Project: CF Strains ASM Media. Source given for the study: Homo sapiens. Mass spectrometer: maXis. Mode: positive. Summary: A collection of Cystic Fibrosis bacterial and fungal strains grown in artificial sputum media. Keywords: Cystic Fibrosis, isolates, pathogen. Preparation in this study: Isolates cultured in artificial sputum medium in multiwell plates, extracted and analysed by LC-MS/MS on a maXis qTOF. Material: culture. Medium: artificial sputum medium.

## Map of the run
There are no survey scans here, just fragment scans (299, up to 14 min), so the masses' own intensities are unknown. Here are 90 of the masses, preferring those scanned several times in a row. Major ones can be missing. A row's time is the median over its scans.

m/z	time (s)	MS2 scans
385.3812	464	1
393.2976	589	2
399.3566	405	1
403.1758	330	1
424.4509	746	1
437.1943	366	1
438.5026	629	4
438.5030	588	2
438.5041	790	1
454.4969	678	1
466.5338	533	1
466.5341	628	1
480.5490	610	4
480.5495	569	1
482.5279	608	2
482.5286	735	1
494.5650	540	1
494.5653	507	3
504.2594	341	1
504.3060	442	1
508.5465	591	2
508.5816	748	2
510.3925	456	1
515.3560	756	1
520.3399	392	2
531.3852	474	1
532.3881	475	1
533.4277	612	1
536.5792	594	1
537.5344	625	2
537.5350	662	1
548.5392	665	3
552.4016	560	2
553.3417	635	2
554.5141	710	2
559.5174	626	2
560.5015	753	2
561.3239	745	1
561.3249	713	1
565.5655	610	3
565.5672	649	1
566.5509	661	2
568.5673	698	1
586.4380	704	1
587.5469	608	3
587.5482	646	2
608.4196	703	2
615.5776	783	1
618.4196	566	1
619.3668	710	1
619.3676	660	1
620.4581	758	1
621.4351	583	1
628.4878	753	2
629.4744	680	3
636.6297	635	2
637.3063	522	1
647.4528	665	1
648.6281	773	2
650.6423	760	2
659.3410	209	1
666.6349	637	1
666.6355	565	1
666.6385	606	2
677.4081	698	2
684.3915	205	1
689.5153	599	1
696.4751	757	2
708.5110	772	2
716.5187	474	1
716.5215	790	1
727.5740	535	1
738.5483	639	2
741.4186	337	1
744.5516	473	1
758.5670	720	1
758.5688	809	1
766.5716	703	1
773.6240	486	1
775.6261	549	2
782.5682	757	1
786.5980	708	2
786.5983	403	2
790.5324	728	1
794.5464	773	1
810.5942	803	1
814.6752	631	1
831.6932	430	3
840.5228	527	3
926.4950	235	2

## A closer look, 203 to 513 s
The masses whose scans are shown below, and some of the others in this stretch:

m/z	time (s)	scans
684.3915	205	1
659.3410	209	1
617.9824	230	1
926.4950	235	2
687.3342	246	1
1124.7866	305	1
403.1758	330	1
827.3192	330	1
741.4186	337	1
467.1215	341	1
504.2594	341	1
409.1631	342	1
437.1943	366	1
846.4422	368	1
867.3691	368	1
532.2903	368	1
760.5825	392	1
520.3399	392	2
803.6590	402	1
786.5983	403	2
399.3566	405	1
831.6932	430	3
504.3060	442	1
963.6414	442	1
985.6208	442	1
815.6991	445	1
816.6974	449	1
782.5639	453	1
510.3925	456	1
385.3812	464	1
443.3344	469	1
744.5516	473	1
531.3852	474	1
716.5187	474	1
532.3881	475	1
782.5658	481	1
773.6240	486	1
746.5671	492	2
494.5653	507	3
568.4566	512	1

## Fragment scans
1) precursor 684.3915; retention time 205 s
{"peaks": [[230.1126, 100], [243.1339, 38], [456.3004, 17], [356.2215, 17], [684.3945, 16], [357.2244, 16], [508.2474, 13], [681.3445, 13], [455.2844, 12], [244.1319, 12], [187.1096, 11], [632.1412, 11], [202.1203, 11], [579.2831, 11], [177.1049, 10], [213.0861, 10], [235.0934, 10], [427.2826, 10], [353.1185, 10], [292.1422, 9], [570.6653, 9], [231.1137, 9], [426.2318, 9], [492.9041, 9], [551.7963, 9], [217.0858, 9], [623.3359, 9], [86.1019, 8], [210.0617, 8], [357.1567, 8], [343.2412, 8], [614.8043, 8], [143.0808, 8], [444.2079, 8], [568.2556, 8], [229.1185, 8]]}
Ion C31H54N7O10+, likely [M+H]+ of C31H53N7O10; structure open. This scan alone may not settle the call. Confidence 0.84.

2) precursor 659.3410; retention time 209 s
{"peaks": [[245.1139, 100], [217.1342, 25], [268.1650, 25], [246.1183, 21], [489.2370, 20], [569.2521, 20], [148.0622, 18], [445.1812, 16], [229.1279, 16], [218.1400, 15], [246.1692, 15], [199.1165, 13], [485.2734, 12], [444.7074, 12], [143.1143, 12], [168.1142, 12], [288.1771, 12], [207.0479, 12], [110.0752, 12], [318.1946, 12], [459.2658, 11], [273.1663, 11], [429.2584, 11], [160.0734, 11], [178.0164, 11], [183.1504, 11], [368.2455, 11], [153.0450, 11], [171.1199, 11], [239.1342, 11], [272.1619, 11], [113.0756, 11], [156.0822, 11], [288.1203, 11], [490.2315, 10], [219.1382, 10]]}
Tentatively CC(NC(=O)C(N)C(C)C)C(=O)N1CCCC1C(=O)NC(Cc1ccccc1)C(=O)N1CCCC1C(=O)NC(CCC(=O)O)C(=O)O or a related isomer (C32H46N6O9, [M+H]+). This scan alone may not settle the call. Confidence 0.68.

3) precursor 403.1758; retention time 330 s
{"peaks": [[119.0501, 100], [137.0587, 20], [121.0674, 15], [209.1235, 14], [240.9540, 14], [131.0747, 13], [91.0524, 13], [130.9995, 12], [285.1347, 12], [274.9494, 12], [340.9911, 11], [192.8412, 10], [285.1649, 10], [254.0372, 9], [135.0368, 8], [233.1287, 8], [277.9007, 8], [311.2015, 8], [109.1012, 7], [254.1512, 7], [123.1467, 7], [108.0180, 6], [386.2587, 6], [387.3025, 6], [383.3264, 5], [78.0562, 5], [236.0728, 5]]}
Peaks explained: 285.1347 C14H21O6+, 137.0587 C8H9O2+, 119.0501 C8H7O+, 109.1012 C8H13+. Ion formula probably C22H27O7+. Confidence 0.84.

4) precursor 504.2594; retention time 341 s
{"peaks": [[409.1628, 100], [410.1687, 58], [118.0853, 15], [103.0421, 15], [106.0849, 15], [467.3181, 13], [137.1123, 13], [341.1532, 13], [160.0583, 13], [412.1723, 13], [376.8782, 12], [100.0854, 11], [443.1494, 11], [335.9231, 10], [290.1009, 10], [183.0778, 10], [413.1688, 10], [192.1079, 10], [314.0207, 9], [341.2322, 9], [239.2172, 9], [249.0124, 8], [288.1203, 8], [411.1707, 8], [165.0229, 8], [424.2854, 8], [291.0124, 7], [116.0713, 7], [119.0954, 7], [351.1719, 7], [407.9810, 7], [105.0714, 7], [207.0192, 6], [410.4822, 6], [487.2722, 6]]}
Fragments with one fitting formula: 118.0853 C5H12NO2+, 116.0713 C5H10NO2+. No formula scored well. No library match.

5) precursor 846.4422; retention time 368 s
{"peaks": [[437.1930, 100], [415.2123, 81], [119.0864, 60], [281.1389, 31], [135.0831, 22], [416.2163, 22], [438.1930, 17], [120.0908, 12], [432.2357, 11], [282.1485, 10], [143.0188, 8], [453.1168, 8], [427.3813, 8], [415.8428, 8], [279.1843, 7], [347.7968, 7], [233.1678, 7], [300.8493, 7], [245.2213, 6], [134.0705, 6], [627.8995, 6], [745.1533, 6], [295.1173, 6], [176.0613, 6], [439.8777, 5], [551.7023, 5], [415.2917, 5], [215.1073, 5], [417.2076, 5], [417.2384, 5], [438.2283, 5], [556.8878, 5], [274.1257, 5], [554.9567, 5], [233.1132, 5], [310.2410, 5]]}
Ion formula probably C48H64NO12+. Another ion of the same compound would help confirm this. Confidence 0.68.

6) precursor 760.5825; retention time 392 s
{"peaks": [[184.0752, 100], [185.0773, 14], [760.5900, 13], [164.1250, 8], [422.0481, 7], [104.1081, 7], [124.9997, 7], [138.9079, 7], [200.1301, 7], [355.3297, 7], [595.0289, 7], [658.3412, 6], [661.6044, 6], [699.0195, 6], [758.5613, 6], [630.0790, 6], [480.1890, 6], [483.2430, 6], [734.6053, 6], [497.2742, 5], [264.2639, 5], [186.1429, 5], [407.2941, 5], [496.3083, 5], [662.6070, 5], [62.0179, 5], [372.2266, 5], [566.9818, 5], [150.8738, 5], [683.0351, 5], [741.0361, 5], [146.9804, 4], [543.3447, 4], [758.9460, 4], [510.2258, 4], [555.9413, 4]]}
Assigned ions: 184.0752 C12H10NO+, 124.9997 C2H6O4P+, 104.1081 C5H14NO+. Likely the lipid PC 34:1 (C42H82NO8P, [M+H]+). Confidence 0.75.

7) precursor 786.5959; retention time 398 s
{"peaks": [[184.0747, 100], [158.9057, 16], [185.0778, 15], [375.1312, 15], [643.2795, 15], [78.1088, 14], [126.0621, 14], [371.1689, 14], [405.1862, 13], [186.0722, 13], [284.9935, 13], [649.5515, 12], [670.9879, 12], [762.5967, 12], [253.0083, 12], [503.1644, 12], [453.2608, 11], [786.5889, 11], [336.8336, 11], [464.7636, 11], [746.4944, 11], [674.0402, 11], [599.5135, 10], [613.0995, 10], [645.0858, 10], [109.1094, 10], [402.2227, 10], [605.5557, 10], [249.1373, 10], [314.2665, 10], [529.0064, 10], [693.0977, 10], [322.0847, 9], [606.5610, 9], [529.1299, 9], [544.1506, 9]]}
Ion formula probably C44H85NO8P+. This scan alone may not settle the call.

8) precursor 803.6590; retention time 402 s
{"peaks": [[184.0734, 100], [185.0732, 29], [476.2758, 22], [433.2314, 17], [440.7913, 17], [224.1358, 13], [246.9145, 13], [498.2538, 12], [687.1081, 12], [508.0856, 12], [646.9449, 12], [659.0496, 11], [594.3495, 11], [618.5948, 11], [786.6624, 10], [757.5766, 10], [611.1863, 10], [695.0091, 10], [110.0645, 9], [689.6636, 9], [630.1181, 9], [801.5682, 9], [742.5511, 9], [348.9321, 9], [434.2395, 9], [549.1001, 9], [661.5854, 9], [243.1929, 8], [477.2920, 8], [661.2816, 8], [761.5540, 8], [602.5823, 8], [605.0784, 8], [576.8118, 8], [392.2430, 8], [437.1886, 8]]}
Ion formula probably C45H92N2O7P+. This scan alone may not settle the call.

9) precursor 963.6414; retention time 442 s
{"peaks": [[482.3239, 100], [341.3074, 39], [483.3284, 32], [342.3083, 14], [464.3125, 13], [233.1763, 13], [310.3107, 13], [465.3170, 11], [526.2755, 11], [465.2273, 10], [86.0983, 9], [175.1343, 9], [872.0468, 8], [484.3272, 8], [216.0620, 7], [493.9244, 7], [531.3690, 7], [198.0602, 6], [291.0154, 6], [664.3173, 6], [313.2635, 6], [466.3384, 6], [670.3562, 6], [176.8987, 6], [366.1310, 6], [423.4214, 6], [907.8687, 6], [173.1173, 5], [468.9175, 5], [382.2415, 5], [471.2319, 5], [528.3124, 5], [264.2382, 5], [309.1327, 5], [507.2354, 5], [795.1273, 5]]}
Ion formula C46H97N2O14P2+; adduct and structure open. This scan alone may not settle the call. Confidence 0.93.

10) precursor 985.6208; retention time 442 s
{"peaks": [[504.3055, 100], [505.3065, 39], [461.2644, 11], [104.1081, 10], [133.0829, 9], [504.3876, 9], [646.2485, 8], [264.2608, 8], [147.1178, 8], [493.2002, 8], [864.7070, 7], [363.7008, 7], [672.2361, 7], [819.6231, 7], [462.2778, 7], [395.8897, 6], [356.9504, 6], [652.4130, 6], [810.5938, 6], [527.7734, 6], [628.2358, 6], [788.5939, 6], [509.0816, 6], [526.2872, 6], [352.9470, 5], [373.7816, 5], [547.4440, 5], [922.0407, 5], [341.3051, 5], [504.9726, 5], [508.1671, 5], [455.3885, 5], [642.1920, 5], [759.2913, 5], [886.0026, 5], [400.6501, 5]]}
Ion formula probably C46H96N2NaO14P2+. Another ion of the same compound would help confirm this. Confidence 0.86.

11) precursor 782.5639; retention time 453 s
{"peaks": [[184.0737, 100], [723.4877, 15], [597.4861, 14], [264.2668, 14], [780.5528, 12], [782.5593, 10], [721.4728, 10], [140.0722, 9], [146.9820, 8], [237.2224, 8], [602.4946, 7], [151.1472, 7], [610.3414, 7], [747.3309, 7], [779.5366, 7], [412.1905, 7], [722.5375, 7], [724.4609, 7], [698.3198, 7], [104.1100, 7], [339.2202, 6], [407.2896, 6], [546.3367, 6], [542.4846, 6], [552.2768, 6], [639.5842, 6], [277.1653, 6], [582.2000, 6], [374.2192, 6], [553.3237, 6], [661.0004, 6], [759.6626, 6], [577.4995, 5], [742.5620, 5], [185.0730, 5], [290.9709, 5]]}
Losses from the precursor: C3H9N to 723.4877. Tentatively the lipid PC 36:4 (C44H80NO8P, [M+H]+). This scan alone may not settle the call. Confidence 0.65.

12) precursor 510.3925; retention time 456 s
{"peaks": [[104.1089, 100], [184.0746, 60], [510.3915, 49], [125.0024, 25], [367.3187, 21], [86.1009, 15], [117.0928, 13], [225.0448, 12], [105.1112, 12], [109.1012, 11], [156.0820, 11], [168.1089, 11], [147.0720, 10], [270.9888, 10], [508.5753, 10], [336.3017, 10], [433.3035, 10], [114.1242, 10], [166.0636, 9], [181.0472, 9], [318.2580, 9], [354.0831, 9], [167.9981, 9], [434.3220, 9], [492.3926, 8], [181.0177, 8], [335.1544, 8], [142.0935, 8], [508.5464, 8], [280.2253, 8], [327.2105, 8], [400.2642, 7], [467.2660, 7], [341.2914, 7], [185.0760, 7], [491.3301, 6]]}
Fragments: 367.3187 C23H43O3+, 280.2253 C17H30NO2+, 166.0636 C5H13NO3P+, 156.0820 C11H10N+, 109.1012 C8H13+. Ion C26H57NO6P+, likely [M+H]+ of C26H56NO6P; structure open.

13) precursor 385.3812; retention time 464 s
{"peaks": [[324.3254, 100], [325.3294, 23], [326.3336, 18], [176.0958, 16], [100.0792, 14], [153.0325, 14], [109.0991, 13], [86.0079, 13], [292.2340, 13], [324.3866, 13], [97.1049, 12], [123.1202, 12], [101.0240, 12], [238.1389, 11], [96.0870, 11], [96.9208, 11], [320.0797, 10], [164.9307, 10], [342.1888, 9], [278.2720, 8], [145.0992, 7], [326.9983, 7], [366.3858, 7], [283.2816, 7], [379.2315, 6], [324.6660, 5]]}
Ion formula C23H49N2O2+; adduct and structure open. This scan alone may not settle the call. Much of the strong signal is not assigned to this ion.

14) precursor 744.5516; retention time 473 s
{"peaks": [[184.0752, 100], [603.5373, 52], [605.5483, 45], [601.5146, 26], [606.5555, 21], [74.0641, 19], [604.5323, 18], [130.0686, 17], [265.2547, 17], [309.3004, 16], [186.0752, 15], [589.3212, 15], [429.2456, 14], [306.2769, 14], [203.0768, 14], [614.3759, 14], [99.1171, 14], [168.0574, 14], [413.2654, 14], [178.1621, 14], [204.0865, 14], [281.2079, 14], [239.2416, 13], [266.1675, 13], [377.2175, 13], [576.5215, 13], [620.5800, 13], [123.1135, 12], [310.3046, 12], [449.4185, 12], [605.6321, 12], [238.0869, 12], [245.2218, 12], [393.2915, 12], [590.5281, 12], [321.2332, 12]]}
Fragment formulas: 605.5483 C39H73O4+, 604.5323 C38H70NO4+, 603.5373 C39H71O4+, 184.0752 C12H10NO+. Ion formula probably C41H79NO8P+. Confidence 0.65.

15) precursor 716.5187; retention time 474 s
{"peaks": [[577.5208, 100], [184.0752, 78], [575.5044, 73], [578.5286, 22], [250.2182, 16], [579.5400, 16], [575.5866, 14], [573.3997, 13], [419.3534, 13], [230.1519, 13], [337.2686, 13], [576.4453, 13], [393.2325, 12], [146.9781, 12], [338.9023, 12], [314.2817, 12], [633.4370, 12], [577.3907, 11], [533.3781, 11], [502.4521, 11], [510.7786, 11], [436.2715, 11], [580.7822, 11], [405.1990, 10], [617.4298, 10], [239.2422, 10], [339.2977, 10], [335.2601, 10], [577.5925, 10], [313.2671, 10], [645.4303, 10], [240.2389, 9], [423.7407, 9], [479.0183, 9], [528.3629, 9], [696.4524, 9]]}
Assigned ions: 577.5208 C37H69O4+, 184.0752 C12H10NO+. Ion formula probably C39H75NO8P+. Confidence 0.75.

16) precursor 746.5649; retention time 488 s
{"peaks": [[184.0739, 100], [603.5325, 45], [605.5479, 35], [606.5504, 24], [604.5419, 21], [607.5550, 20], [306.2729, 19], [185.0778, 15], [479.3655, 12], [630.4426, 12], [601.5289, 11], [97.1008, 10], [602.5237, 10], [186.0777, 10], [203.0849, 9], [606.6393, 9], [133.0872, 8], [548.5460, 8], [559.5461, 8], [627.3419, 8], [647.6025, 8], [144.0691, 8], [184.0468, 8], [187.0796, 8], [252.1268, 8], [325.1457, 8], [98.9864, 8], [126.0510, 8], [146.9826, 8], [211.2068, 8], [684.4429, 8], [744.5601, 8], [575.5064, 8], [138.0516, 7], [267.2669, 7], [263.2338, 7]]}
Losses from the precursor: C2H8NO4P to 605.5479. Assigned ions: 605.5479 C39H73O4+, 604.5419 C35H75NO4P+, 603.5325 C39H71O4+, 184.0739 C5H15NO4P+. Ion formula probably C41H81NO8P+. Confidence 0.75.

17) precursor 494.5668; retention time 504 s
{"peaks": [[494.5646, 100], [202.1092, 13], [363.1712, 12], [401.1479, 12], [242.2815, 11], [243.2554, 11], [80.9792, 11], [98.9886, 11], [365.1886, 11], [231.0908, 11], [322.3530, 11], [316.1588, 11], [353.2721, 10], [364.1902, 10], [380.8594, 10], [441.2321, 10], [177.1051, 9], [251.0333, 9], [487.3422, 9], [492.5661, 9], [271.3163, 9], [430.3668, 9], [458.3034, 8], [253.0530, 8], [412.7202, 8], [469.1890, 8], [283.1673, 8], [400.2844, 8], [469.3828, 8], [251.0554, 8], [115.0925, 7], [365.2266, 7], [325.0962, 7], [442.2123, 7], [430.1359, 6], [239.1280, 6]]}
Ion formula probably C34H72N+. This scan alone may not settle the call. Much of the strong signal is not assigned to this ion.

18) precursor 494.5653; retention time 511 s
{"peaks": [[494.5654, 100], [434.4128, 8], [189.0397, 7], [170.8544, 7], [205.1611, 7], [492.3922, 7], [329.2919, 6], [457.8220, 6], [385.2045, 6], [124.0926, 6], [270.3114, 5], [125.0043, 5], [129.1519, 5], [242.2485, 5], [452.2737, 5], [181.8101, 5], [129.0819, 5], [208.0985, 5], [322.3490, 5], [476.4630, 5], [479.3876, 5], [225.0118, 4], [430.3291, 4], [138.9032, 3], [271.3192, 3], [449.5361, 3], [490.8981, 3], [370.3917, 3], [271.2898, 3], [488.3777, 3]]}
Ion formula probably C34H72N+.

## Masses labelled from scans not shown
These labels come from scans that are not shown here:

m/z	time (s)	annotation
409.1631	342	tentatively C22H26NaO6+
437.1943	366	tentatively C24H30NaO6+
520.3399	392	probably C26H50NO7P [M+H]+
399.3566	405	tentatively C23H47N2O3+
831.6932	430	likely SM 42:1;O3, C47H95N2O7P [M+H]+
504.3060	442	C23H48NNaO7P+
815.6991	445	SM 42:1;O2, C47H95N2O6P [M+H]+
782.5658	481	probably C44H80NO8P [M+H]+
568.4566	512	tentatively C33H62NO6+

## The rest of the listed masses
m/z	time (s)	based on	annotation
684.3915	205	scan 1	probably C31H53N7O10 [M+H]+
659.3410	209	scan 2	tentatively CC(NC(=O)C(N)C(C)C)C(=O)N1CCCC1C(=O)NC(Cc1ccccc1)C(=O)N1CCCC1C(=O)NC(CCC(=O)O)C(=O)O or an isomer, C32H46N6O9 [M+H]+
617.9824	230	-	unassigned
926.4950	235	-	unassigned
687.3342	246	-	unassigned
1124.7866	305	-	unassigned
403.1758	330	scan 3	tentatively C22H27O7+
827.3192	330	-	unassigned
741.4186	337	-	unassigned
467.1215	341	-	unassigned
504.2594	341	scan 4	unassigned
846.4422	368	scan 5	tentatively C48H64NO12+
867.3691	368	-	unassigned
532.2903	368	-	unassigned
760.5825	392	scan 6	likely PC 34:1, C42H82NO8P [M+H]+
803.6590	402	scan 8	tentatively C45H92N2O7P+
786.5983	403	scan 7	tentatively C44H85NO8P+
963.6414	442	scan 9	probably C46H97N2O14P2+
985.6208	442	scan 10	tentatively C46H96N2NaO14P2+
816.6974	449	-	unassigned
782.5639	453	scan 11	tentatively PC 36:4, C44H80NO8P [M+H]+
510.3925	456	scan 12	probably C26H56NO6P [M+H]+
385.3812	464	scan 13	probably C23H49N2O2+ (the spectrum may be mixed)
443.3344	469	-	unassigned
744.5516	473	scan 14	tentatively C41H79NO8P+
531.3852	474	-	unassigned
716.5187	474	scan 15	tentatively C39H75NO8P+
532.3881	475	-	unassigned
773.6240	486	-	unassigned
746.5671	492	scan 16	tentatively C41H81NO8P+
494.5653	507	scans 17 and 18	tentatively C34H72N+ (the spectrum may be mixed)